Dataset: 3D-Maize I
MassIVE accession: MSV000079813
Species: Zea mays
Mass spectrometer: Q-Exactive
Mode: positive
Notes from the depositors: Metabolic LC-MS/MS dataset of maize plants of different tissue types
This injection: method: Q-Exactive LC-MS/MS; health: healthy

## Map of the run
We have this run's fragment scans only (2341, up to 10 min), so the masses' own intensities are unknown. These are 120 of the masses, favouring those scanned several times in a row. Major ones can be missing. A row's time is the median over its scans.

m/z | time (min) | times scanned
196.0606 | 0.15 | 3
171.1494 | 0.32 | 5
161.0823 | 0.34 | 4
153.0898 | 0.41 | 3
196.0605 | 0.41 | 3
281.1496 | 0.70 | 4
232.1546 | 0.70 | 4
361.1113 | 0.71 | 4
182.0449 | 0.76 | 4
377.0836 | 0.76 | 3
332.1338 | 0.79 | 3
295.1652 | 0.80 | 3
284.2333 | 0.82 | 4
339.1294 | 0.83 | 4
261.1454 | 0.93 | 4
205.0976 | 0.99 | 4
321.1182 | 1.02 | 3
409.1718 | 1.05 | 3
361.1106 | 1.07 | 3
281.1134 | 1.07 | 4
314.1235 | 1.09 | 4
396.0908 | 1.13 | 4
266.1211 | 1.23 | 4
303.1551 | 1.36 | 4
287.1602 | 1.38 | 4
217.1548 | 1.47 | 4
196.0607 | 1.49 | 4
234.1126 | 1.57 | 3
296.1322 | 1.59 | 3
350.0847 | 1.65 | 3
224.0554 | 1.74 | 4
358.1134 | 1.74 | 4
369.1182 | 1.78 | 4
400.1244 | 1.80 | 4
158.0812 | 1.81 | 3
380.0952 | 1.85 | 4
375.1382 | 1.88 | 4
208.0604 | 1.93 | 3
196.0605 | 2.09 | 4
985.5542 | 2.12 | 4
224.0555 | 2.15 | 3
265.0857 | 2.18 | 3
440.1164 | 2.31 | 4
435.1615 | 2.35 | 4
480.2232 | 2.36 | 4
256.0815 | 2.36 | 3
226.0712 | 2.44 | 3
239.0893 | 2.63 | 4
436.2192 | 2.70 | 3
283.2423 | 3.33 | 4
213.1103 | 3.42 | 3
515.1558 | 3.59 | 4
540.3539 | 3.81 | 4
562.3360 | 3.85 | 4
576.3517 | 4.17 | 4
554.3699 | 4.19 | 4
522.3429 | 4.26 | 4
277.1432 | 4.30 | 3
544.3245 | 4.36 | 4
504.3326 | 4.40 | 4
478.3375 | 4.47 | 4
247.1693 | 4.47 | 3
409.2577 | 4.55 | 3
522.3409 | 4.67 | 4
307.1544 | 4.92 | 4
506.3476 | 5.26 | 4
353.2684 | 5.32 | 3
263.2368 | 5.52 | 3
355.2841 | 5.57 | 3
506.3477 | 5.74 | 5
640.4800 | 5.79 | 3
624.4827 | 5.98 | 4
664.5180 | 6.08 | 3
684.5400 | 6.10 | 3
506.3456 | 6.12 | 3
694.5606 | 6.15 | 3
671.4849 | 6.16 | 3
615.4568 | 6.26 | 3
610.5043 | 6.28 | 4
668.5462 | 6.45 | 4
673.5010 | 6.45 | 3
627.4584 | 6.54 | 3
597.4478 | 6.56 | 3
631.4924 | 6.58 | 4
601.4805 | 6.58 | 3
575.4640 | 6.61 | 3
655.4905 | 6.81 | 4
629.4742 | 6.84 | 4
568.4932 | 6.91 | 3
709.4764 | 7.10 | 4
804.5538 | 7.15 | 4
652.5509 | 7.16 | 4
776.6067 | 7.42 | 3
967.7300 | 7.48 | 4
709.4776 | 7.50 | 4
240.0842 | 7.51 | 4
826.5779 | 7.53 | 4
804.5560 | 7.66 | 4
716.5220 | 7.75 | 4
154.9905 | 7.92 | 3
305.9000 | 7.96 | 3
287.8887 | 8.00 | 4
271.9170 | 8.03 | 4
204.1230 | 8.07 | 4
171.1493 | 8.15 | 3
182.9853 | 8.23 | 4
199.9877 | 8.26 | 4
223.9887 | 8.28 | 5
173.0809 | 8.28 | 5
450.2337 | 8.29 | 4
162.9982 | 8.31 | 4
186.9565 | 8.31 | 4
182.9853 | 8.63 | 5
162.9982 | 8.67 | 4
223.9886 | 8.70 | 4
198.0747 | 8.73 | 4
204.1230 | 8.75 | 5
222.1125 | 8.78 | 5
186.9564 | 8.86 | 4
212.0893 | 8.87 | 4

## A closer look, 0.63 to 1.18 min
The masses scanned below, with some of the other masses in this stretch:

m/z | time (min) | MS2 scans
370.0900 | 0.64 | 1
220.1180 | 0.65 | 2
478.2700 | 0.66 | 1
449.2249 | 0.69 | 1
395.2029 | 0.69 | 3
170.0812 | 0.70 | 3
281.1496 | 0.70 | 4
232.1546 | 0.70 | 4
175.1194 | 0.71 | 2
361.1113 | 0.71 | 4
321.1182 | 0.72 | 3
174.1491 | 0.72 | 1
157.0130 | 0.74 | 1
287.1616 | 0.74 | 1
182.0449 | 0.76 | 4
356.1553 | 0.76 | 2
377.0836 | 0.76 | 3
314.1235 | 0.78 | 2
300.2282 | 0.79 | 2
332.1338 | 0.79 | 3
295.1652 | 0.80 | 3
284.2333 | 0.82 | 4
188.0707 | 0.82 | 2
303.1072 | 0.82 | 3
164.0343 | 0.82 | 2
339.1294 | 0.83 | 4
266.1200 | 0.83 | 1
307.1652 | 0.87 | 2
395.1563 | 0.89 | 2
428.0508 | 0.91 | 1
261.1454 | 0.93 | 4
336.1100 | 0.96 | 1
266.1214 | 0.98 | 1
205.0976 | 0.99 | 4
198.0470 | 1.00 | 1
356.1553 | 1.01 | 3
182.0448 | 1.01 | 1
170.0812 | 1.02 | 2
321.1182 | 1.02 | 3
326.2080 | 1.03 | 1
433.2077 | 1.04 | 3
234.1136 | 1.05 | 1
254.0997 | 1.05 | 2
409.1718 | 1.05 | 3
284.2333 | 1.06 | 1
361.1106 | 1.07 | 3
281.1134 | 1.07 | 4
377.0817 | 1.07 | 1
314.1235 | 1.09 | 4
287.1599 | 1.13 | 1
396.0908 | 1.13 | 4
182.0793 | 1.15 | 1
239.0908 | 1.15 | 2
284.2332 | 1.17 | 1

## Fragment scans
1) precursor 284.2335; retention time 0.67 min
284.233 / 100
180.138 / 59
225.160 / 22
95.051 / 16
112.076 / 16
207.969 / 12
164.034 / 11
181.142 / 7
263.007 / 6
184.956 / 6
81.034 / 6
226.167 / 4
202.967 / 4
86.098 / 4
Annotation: Precursor loses C3H9N to 225.160. By mass alone: 112.076 C6H10NO+, 81.034 C5H5O+. Candidate ion formulas, none certain: C15H30N3O2+ 0.11. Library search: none.

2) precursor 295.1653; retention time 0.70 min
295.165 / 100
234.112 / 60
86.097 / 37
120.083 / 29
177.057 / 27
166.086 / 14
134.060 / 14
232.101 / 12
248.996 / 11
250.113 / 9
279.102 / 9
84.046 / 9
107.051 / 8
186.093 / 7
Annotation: Tentative composition C15H23N2O4+. The call may need more than this one scan. (p = 0.69).
Peak assignments: m/z 295.165 precursor | m/z 234.112 C13H16NO3+ | m/z 177.057 C13H7N+• | m/z 166.086 C9H12NO2+ | m/z 134.060 C8H8NO+ | m/z 86.097 C5H12N+

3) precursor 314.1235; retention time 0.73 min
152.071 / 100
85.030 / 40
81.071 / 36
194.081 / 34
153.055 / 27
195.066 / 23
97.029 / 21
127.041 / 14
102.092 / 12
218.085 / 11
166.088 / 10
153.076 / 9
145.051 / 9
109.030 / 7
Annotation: C14H20NO7+; most likely C14H19NO7 as [M+H]+. No structure assigned. (p = 0.89).
Peak assignments: m/z 195.066 C10H11O4+ | m/z 194.081 C10H12NO3+ | m/z 153.055 C8H9O3+ | m/z 152.071 C8H10NO2+ | m/z 102.092 C5H12NO+ | m/z 97.029 C5H5O2+ | m/z 81.071 C6H9+
Chance of each structure for C14H19NO7 [M+H]+: O=C1C2CC=CCC2C(=O)N1C1OC(CO)C(O)C(O)C1O (in silico) 0.20 | other 0.80

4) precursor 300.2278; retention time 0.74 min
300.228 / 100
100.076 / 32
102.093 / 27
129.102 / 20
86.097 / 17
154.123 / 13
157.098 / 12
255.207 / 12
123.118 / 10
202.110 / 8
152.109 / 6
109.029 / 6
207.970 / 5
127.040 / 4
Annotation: Precursor loses CH3NO to 255.207. By mass alone: 157.098 C7H13N2O2+, 154.123 C9H16NO+, 129.102 C6H13N2O+, 100.076 C5H10NO+, 86.097 C5H12N+. No confident formula. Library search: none.

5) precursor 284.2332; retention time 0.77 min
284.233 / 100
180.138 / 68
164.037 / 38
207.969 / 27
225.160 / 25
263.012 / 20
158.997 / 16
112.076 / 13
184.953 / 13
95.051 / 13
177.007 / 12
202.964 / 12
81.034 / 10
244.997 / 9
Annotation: Precursor loses C3H9N to 225.160. By mass alone: 112.076 C6H10NO+, 81.034 C5H5O+. No confident formula. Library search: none.

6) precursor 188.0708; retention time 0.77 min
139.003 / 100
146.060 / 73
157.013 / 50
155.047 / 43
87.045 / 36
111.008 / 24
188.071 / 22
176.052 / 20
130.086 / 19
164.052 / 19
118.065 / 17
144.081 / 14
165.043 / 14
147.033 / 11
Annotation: Tentative composition C11H10NO2+. Possibly formed in the source. Some main peaks are unassigned, so the spectrum may be mixed.

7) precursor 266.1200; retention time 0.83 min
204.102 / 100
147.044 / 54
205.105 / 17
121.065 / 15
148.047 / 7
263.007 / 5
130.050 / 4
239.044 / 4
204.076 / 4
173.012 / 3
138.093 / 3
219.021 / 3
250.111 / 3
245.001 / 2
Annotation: C14H20NO2S+; most likely C14H20NO2S as [M]+. No structure assigned. (p = 0.85).
Peak assignments: m/z 204.102 C12H14NO2+ | m/z 147.044 C9H7O2+ | m/z 121.065 C8H9O+
Chance of each structure for C14H20NO2S [M]+: C[S+](C)CCCNC(=O)C=Cc1ccc(O)cc1 (in silico) 0.24 | other 0.76

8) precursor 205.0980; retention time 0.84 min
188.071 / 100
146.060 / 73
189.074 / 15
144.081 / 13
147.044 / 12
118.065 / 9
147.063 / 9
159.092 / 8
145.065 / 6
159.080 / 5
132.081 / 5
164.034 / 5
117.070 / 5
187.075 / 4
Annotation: Level 3: C11H12N2O2 | [M+H]+ | Tryptophan or isomer | NC(Cc1c[nH]c2ccccc12)C(=O)O Alternative with the same formula: O=C(O)CNCc1c[nH]c2ccccc12.
Peak assignments: m/z 188.071 C11H10NO2+ | m/z 159.092 C10H11N2+ | m/z 146.060 C9H8NO+ | m/z 144.081 C10H10N+ | m/z 132.081 C9H10N+ | m/z 118.065 C8H8N+

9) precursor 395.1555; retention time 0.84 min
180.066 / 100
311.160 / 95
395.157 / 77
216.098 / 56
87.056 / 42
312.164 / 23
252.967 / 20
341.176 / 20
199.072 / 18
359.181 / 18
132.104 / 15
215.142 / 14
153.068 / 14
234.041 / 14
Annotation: Tentative composition C17H23N4O7+. (p = 0.51).
Peak assignments: m/z 395.157 precursor | m/z 311.160 C15H23N2O5+ | m/z 234.041 C11H8NO5+ | m/z 216.098 C8H14N3O4+ | m/z 215.142 C13H17N3+• | m/z 199.072 C8H11N2O4+ | m/z 180.066 C9H10NO3+ | m/z 87.056 C3H7N2O+

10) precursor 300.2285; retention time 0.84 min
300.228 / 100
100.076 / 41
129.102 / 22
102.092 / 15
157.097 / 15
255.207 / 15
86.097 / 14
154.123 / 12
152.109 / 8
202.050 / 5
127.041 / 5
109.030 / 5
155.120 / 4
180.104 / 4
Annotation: Precursor loses CH3NO to 255.207. By mass alone: 157.097 C7H13N2O2+, 154.123 C9H16NO+, 129.102 C6H13N2O+, 102.092 C5H12NO+, 100.076 C5H10NO+, 86.097 C5H12N+. Candidate ion formulas, none certain: C15H30N3O3+ 0.46. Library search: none.

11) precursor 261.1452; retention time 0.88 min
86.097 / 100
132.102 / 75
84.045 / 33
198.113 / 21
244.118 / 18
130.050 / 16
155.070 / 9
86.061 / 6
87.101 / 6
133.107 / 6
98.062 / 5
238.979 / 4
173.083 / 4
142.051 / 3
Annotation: [M+H]+, C11H20N2O5, CC(C)CC(NC(=O)CCC(N)C(=O)O)C(=O)O, gamma-Glutamylleucine [level 2] Stereochemistry is not determined.
Peak assignments: m/z 244.118 C11H18NO5+ | m/z 198.113 C10H16NO3+ | m/z 142.051 C6H8NO3+ | m/z 132.102 C6H14NO2+ | m/z 130.050 C5H8NO3+ | m/z 86.097 C5H12N+ | m/z 84.045 C4H6NO+

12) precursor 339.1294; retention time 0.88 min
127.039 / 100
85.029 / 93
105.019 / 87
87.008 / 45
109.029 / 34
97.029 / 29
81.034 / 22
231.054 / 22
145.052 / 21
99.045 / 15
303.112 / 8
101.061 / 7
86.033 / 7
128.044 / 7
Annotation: C13H23O10+; most likely C13H22O10 as [M+H]+. No structure assigned. (p = 0.99).
Peak assignments: m/z 127.039 C6H7O3+ | m/z 109.029 C6H5O2+ | m/z 105.019 C3H5O4+ | m/z 99.045 C5H7O2+ | m/z 97.029 C5H5O2+ | m/z 87.008 C3H3O3+ | m/z 85.029 C4H5O2+ | m/z 81.034 C5H5O+

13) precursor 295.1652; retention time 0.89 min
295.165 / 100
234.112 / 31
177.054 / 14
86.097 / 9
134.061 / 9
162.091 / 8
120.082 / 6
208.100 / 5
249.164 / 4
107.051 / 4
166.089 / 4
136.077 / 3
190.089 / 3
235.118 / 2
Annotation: Ion formula C15H23N2O4+; adduct and structure open. (p = 0.95).
Peak assignments: m/z 295.165 precursor | m/z 234.112 C13H16NO3+ | m/z 208.100 C14H12N2+• | m/z 177.054 C10H9O3+ | m/z 162.091 C10H12NO+ | m/z 134.061 C8H8NO+ | m/z 86.097 C5H12N+
Chance of each structure for C15H22N2O4 [M+H]+: COc1cc(C=CC(=O)NCCC[N+](C)(C)[O-])ccc1O (in silico) 0.10 | other 0.90

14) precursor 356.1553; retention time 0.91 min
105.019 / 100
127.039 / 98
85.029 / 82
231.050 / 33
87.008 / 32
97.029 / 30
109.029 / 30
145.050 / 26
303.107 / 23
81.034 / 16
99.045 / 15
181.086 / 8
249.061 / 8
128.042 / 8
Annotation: C13H26NO10+; most likely C13H22O10 as [M+NH4]+. No structure assigned. (p = 1.00).
Peak assignments: m/z 303.107 C13H19O8+ | m/z 181.086 C10H13O3+ | m/z 145.050 C6H9O4+ | m/z 127.039 C6H7O3+ | m/z 109.029 C6H5O2+ | m/z 105.019 C3H5O4+ | m/z 99.045 C5H7O2+ | m/z 97.029 C5H5O2+ | m/z 87.008 C3H3O3+ | m/z 85.029 C4H5O2+ | m/z 81.034 C5H5O+

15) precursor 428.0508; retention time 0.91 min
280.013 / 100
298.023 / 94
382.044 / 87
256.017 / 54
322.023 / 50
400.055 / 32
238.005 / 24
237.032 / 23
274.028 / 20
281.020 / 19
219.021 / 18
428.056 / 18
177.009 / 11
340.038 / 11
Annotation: Likely metal adduct ion. (p = 0.63)

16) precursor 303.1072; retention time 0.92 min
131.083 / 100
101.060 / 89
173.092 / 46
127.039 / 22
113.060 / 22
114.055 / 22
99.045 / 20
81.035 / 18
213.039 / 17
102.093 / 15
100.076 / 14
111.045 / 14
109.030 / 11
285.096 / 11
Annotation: Appears at about the same time as scan 12, and together they fit one molecule, C13H22O10, as [M+H]+ there and [M+H-2H2O]+ here. So this ion is probably C13H19O8+.

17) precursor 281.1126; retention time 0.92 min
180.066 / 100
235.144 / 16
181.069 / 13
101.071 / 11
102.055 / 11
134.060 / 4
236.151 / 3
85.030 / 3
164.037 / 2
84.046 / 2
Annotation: Candidate ion formulas, none certain: C13H17N2O5+ 0.65. If right, neutral C13H16N2O5, [M+H]+. Under C13H17N2O5+: peaks explained: 180.066 C9H10NO3+, 134.060 C8H8NO+, 102.055 C4H8NO2+, 101.071 C4H9N2O+. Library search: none.

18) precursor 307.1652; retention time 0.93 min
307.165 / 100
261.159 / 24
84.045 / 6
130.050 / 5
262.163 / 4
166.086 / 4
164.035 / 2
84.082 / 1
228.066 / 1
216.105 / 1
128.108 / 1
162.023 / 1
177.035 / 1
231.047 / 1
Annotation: C16H23N2O4+; most likely C16H22N2O4 as [M+H]+. No structure assigned. A better scan would help confirm this. (p = 0.76).
Peak assignments: m/z 307.165 precursor | m/z 261.159 C15H21N2O2+ | m/z 166.086 C9H12NO2+ | m/z 164.035 C8H6NO3+ | m/z 130.050 C5H8NO3+ | m/z 128.108 C7H14NO+ | m/z 84.045 C4H6NO+

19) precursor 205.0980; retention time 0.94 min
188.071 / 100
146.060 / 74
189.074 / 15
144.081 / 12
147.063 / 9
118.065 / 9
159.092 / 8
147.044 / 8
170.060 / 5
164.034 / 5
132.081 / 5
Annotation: Neutral formula C11H12N2O2 ([M+H]+); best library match Tryptophan, SMILES NC(Cc1c[nH]c2ccccc12)C(=O)O. The isomer O=C(O)CNCc1c[nH]c2ccccc12 fits about as well.
Peak assignments: m/z 188.071 C11H10NO2+ | m/z 170.060 C11H8NO+ | m/z 159.092 C10H11N2+ | m/z 146.060 C9H8NO+ | m/z 144.081 C10H10N+ | m/z 132.081 C9H10N+ | m/z 118.065 C8H8N+

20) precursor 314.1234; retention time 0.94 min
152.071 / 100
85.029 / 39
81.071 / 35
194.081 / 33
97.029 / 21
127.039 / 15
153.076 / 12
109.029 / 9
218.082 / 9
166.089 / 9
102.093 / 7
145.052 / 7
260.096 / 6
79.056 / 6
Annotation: C14H20NO7+; most likely C14H19NO7 as [M+H]+. No structure assigned. (p = 0.91).
Peak assignments: m/z 218.082 C12H12NO3+ | m/z 194.081 C10H12NO3+ | m/z 152.071 C8H10NO2+ | m/z 127.039 C6H7O3+ | m/z 109.029 C6H5O2+ | m/z 97.029 C5H5O2+ | m/z 85.029 C4H5O2+ | m/z 81.071 C6H9+
Chance of each structure for C14H19NO7 [M+H]+: O=C1C2CC=CCC2C(=O)N1C1OC(CO)C(O)C(O)C1O (in silico) 0.20 | other 0.80

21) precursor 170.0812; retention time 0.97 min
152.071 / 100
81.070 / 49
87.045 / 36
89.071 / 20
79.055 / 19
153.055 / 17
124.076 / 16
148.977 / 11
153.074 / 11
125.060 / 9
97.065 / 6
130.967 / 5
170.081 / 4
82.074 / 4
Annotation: Ion formula C8H12NO3+; adduct and structure open. (p = 0.99).
Peak assignments: m/z 170.081 precursor | m/z 153.055 C8H9O3+ | m/z 152.071 C8H10NO2+ | m/z 125.060 C7H9O2+ | m/z 124.076 C7H10NO+ | m/z 97.065 C6H9O+ | m/z 87.045 C4H7O2+ | m/z 81.070 C6H9+ | m/z 79.055 C6H7+

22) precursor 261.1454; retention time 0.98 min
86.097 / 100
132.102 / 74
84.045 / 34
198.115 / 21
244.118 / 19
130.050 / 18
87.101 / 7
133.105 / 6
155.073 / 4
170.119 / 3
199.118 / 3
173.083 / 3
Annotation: Putatively gamma-Glutamylleucine (C11H20N2O5, [M+H]+): CC(C)CC(NC(=O)CCC(N)C(=O)O)C(=O)O Isomers are not excluded.
Peak assignments: m/z 244.118 C11H18NO5+ | m/z 132.102 C6H14NO2+ | m/z 130.050 C5H8NO3+ | m/z 86.097 C5H12N+ | m/z 84.045 C4H6NO+

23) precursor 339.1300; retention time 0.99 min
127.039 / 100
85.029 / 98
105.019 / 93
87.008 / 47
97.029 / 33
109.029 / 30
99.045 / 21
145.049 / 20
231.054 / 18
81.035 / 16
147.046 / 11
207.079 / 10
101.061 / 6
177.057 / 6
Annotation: C13H23O10+; most likely C13H22O10 as [M+H]+. No structure assigned. (p = 0.99).
Peak assignments: m/z 145.049 C6H9O4+ | m/z 127.039 C6H7O3+ | m/z 109.029 C6H5O2+ | m/z 105.019 C3H5O4+ | m/z 99.045 C5H7O2+ | m/z 97.029 C5H5O2+ | m/z 87.008 C3H3O3+ | m/z 85.029 C4H5O2+

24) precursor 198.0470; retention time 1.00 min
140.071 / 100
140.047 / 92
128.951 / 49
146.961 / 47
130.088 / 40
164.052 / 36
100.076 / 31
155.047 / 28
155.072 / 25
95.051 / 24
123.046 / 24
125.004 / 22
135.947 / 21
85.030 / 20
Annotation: No confident formula. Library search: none.

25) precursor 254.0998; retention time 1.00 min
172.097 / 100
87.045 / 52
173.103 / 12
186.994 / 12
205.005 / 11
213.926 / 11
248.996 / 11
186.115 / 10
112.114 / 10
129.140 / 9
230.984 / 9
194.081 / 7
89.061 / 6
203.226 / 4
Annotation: C10H17NNaO5+; most likely C10H17NO5 as [M+Na]+. No structure assigned. A better scan would help confirm this. (p = 0.71).
Peak assignments: m/z 194.081 C10H12NO3+ | m/z 172.097 C8H14NO3+ | m/z 89.061 C4H9O2+ | m/z 87.045 C4H7O2+
Chance of each structure for C10H17NO5 [M+Na]+: 2-[acetyl(2-acetyloxyethyl)amino]ethyl acetate, CC(=O)OCCN(CCOC(C)=O)C(C)=O 0.29 | other 0.71

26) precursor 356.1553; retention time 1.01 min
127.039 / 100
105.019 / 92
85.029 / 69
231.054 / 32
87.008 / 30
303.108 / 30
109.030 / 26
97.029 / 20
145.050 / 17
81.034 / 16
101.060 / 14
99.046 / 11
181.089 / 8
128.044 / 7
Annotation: C13H26NO10+; most likely C13H22O10 as [M+NH4]+. No structure assigned. (p = 1.00).
Peak assignments: m/z 303.108 C13H19O8+ | m/z 145.050 C6H9O4+ | m/z 127.039 C6H7O3+ | m/z 105.019 C3H5O4+ | m/z 101.060 C5H9O2+ | m/z 97.029 C5H5O2+ | m/z 87.008 C3H3O3+ | m/z 85.029 C4H5O2+ | m/z 81.034 C5H5O+

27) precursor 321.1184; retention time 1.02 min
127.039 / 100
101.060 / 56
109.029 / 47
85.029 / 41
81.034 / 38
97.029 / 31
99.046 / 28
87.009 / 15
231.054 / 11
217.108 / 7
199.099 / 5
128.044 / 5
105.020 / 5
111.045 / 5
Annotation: Appears at about the same time as scan 14, and together they fit one molecule, C13H22O10, as [M+NH4]+ there and [M+H-H2O]+ here. So this ion is probably C13H21O9+.
Peak assignments: m/z 217.108 C10H17O5+ | m/z 127.039 C6H7O3+ | m/z 109.029 C6H5O2+ | m/z 101.060 C5H9O2+ | m/z 97.029 C5H5O2+ | m/z 85.029 C4H5O2+ | m/z 81.034 C5H5O+

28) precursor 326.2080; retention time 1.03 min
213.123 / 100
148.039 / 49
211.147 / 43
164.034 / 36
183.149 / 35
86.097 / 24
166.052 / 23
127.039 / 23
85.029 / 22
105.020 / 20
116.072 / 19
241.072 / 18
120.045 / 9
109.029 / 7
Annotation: C16H28N3O4+; most likely C16H27N3O4 as [M+H]+. No structure assigned. (p = 0.83).
Peak assignments: m/z 213.123 C10H17N2O3+ | m/z 183.149 C10H19N2O+ | m/z 166.052 C11H6N2+• | m/z 164.034 C8H6NO3+ | m/z 148.039 C8H6NO2+ | m/z 127.039 C6H7O3+ | m/z 120.045 C7H6NO+ | m/z 109.029 C6H5O2+ | m/z 86.097 C5H12N+ | m/z 85.029 C4H5O2+
Chance of each structure for C16H27N3O4 [M+H]+: Ile-Pro-Pro, CCC(C)C(N)C(=O)N1CCCC1C(=O)N1CCCC1C(=O)O 0.34 | Leu-Pro-Pro, CC(C)CC(N)C(=O)N1CCCC1C(=O)N1CCCC1C(=O)O 0.25 | Pro-Ile-Pro, CCC(C)C(NC(=O)C1CCCN1)C(=O)N1CCCC1C(=O)O 0.04 | other 0.37

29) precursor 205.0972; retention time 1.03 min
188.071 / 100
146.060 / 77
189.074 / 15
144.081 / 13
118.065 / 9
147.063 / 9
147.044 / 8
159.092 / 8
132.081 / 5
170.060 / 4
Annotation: Neutral formula C11H12N2O2 ([M+H]+); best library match Tryptophan, SMILES NC(Cc1c[nH]c2ccccc12)C(=O)O. The isomer O=C(O)CNCc1c[nH]c2ccccc12 fits about as well.
Peak assignments: m/z 188.071 C11H10NO2+ | m/z 170.060 C11H8NO+ | m/z 159.092 C10H11N2+ | m/z 146.060 C9H8NO+ | m/z 144.081 C10H10N+ | m/z 132.081 C9H10N+ | m/z 118.065 C8H8N+

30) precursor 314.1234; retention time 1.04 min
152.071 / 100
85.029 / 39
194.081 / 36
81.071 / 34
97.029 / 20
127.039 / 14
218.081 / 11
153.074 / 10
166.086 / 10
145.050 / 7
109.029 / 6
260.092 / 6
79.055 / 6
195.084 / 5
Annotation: C14H20NO7+; most likely C14H19NO7 as [M+H]+. No structure assigned. (p = 0.91).
Peak assignments: m/z 260.092 C14H14NO4+ | m/z 218.081 C12H12NO3+ | m/z 194.081 C10H12NO3+ | m/z 166.086 C9H12NO2+ | m/z 152.071 C8H10NO2+ | m/z 145.050 C6H9O4+ | m/z 127.039 C6H7O3+ | m/z 109.029 C6H5O2+ | m/z 97.029 C5H5O2+ | m/z 85.029 C4H5O2+ | m/z 81.071 C6H9+ | m/z 79.055 C6H7+
Chance of each structure for C14H19NO7 [M+H]+: O=C1C2CC=CCC2C(=O)N1C1OC(CO)C(O)C(O)C1O (in silico) 0.20 | other 0.80

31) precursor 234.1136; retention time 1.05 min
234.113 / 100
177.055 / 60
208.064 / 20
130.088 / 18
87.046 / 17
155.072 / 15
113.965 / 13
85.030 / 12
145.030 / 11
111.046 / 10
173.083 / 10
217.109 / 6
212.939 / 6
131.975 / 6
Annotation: Tentative composition C13H16NO3+.

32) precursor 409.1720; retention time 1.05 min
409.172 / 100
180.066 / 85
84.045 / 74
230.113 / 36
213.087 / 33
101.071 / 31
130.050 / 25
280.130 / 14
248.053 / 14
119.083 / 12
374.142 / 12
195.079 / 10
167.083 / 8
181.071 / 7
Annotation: Tentative composition C18H25N4O7+. (p = 0.51).
Peak assignments: m/z 409.172 precursor | m/z 280.130 C13H18N3O4+ | m/z 248.053 C7H10N3O7+ | m/z 230.113 C9H16N3O4+ | m/z 213.087 C9H13N2O4+ | m/z 195.079 C12H9N3+• | m/z 180.066 C9H10NO3+ | m/z 130.050 C5H8NO3+ | m/z 101.071 C4H9N2O+ | m/z 84.045 C4H6NO+

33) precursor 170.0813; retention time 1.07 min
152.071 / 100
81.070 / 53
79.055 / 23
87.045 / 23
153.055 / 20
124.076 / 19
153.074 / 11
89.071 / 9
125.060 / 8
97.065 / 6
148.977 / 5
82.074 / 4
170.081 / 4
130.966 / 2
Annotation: Ion formula C8H12NO3+; adduct and structure open. (p = 0.99).
Peak assignments: m/z 170.081 precursor | m/z 153.055 C8H9O3+ | m/z 152.071 C8H10NO2+ | m/z 125.060 C7H9O2+ | m/z 124.076 C7H10NO+ | m/z 97.065 C6H9O+ | m/z 87.045 C4H7O2+ | m/z 81.070 C6H9+ | m/z 79.055 C6H7+

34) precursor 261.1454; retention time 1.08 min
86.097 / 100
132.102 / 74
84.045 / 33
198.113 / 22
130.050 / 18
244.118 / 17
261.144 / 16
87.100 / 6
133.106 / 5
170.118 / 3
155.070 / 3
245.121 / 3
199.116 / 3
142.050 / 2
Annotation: [M+H]+ of gamma-Glutamylleucine (C11H20N2O5); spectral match. CC(C)CC(NC(=O)CCC(N)C(=O)O)C(=O)O Isomers are not excluded.
Peak assignments: m/z 261.144 precursor | m/z 244.118 C11H18NO5+ | m/z 198.113 C10H16NO3+ | m/z 170.118 C9H16NO2+ | m/z 142.050 C6H8NO3+ | m/z 132.102 C6H14NO2+ | m/z 130.050 C5H8NO3+ | m/z 86.097 C5H12N+ | m/z 84.045 C4H6NO+

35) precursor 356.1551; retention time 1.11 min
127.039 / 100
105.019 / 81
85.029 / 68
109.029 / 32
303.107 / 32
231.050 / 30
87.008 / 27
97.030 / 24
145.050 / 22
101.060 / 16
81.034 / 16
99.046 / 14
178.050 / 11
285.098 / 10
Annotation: C13H26NO10+; most likely C13H22O10 as [M+NH4]+. No structure assigned. (p = 0.99).
Peak assignments: m/z 303.107 C13H19O8+ | m/z 285.098 C13H17O7+ | m/z 178.050 C9H8NO3+ | m/z 145.050 C6H9O4+ | m/z 127.039 C6H7O3+ | m/z 109.029 C6H5O2+ | m/z 105.019 C3H5O4+ | m/z 101.060 C5H9O2+ | m/z 87.008 C3H3O3+ | m/z 85.029 C4H5O2+ | m/z 81.034 C5H5O+

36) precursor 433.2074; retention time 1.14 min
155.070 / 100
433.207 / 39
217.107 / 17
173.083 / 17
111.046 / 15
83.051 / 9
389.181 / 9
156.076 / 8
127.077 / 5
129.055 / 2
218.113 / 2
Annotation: [2M+H]+ of C10H16O5; best candidate, uncertain: Lactone G (AA-DEG), O=C1CCCCC(=O)OCCOCCO1. Another ion of the same compound would help confirm this. (p = 0.62).
Peak assignments: m/z 433.207 precursor | m/z 389.181 C18H29O9+ | m/z 217.107 C10H17O5+ | m/z 155.070 C8H11O3+

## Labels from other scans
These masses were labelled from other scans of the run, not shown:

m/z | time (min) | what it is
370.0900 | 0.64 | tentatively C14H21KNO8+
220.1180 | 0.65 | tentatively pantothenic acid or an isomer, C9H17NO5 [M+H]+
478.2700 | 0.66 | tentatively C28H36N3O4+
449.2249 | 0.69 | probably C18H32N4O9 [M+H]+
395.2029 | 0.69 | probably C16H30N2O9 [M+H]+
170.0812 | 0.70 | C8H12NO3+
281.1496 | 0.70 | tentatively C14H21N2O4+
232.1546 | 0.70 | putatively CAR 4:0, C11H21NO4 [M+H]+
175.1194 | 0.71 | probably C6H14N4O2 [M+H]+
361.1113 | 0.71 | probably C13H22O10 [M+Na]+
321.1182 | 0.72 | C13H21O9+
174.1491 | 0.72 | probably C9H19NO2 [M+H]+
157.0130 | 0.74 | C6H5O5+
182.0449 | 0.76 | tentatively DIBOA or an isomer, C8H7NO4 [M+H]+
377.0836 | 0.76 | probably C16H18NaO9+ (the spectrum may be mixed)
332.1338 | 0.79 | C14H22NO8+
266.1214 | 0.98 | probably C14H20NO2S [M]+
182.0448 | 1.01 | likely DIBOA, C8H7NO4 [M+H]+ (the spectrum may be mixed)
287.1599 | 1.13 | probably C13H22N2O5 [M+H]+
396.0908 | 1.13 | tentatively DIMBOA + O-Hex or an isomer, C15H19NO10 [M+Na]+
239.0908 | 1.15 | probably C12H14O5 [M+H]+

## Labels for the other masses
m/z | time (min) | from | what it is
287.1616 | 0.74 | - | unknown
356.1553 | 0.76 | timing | probably [M+NH4]+ of the molecule that gives 339.1294 (C13H22O10)
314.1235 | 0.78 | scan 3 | probably C14H19NO7 [M+H]+
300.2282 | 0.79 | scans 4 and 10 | unknown
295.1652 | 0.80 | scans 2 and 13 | tentatively C15H23N2O4+
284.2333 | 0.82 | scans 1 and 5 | unknown
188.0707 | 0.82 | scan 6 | tentatively C11H10NO2+ (the spectrum may be mixed)
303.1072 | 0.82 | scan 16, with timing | probably [M+H-2H2O]+ of the molecule that gives 339.1294 (C13H22O10)
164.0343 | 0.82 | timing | probably [M+H-H2O]+ of the molecule that gives 182.0449 (tentatively DIBOA or an isomer)
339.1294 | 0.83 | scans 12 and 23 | probably C13H22O10 [M+H]+
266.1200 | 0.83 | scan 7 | probably C14H20NO2S [M]+
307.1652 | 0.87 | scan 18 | probably C16H22N2O4 [M+H]+
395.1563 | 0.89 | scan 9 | tentatively C17H23N4O7+
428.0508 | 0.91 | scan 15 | probably a metal adduct ion
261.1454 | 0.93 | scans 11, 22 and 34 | putatively gamma-Glutamylleucine or an isomer, C11H20N2O5 [M+H]+
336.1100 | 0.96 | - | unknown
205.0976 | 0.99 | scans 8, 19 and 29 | putatively Tryptophan or an isomer, C11H12N2O2 [M+H]+
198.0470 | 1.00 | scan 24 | unknown
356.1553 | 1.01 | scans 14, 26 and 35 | probably C13H22O10 [M+NH4]+
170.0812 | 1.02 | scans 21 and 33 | C8H12NO3+
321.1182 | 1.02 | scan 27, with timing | probably [M+H-H2O]+ of the molecule that gives 356.1553 (C13H22O10)
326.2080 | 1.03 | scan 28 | probably C16H27N3O4 [M+H]+
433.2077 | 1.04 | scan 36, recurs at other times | tentatively Lactone G (AA-DEG), C10H16O5 [2M+H]+, usually a lab contaminant (perhaps background, or a peak's tail)
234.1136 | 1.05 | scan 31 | tentatively C13H16NO3+
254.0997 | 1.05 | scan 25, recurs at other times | probably C10H17NO5 [M+Na]+ (perhaps background, or a peak's tail)
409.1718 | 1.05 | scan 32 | tentatively C18H25N4O7+
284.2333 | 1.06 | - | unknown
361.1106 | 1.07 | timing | probably [M+Na]+ of the molecule that gives 356.1553 (C13H22O10)
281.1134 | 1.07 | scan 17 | unknown
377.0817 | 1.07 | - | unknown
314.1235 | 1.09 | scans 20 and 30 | probably C14H19NO7 [M+H]+
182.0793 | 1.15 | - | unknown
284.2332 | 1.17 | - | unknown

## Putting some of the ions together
- At 0.76 min, 2 masses probably come from one molecule, tentatively DIBOA or an isomer (C8H7NO4): 182.0449 [M+H]+ and 164.0343 [M+H-H2O]+.
- At 0.83 min, 3 masses probably come from one molecule, C13H22O10: 339.1294 [M+H]+, 356.1553 [M+NH4]+ and 303.1072 [M+H-2H2O]+.
- At 1.01 min, 3 masses probably come from one molecule, C13H22O10: 356.1553 [M+NH4]+, 361.1106 [M+Na]+ and 321.1182 [M+H-H2O]+.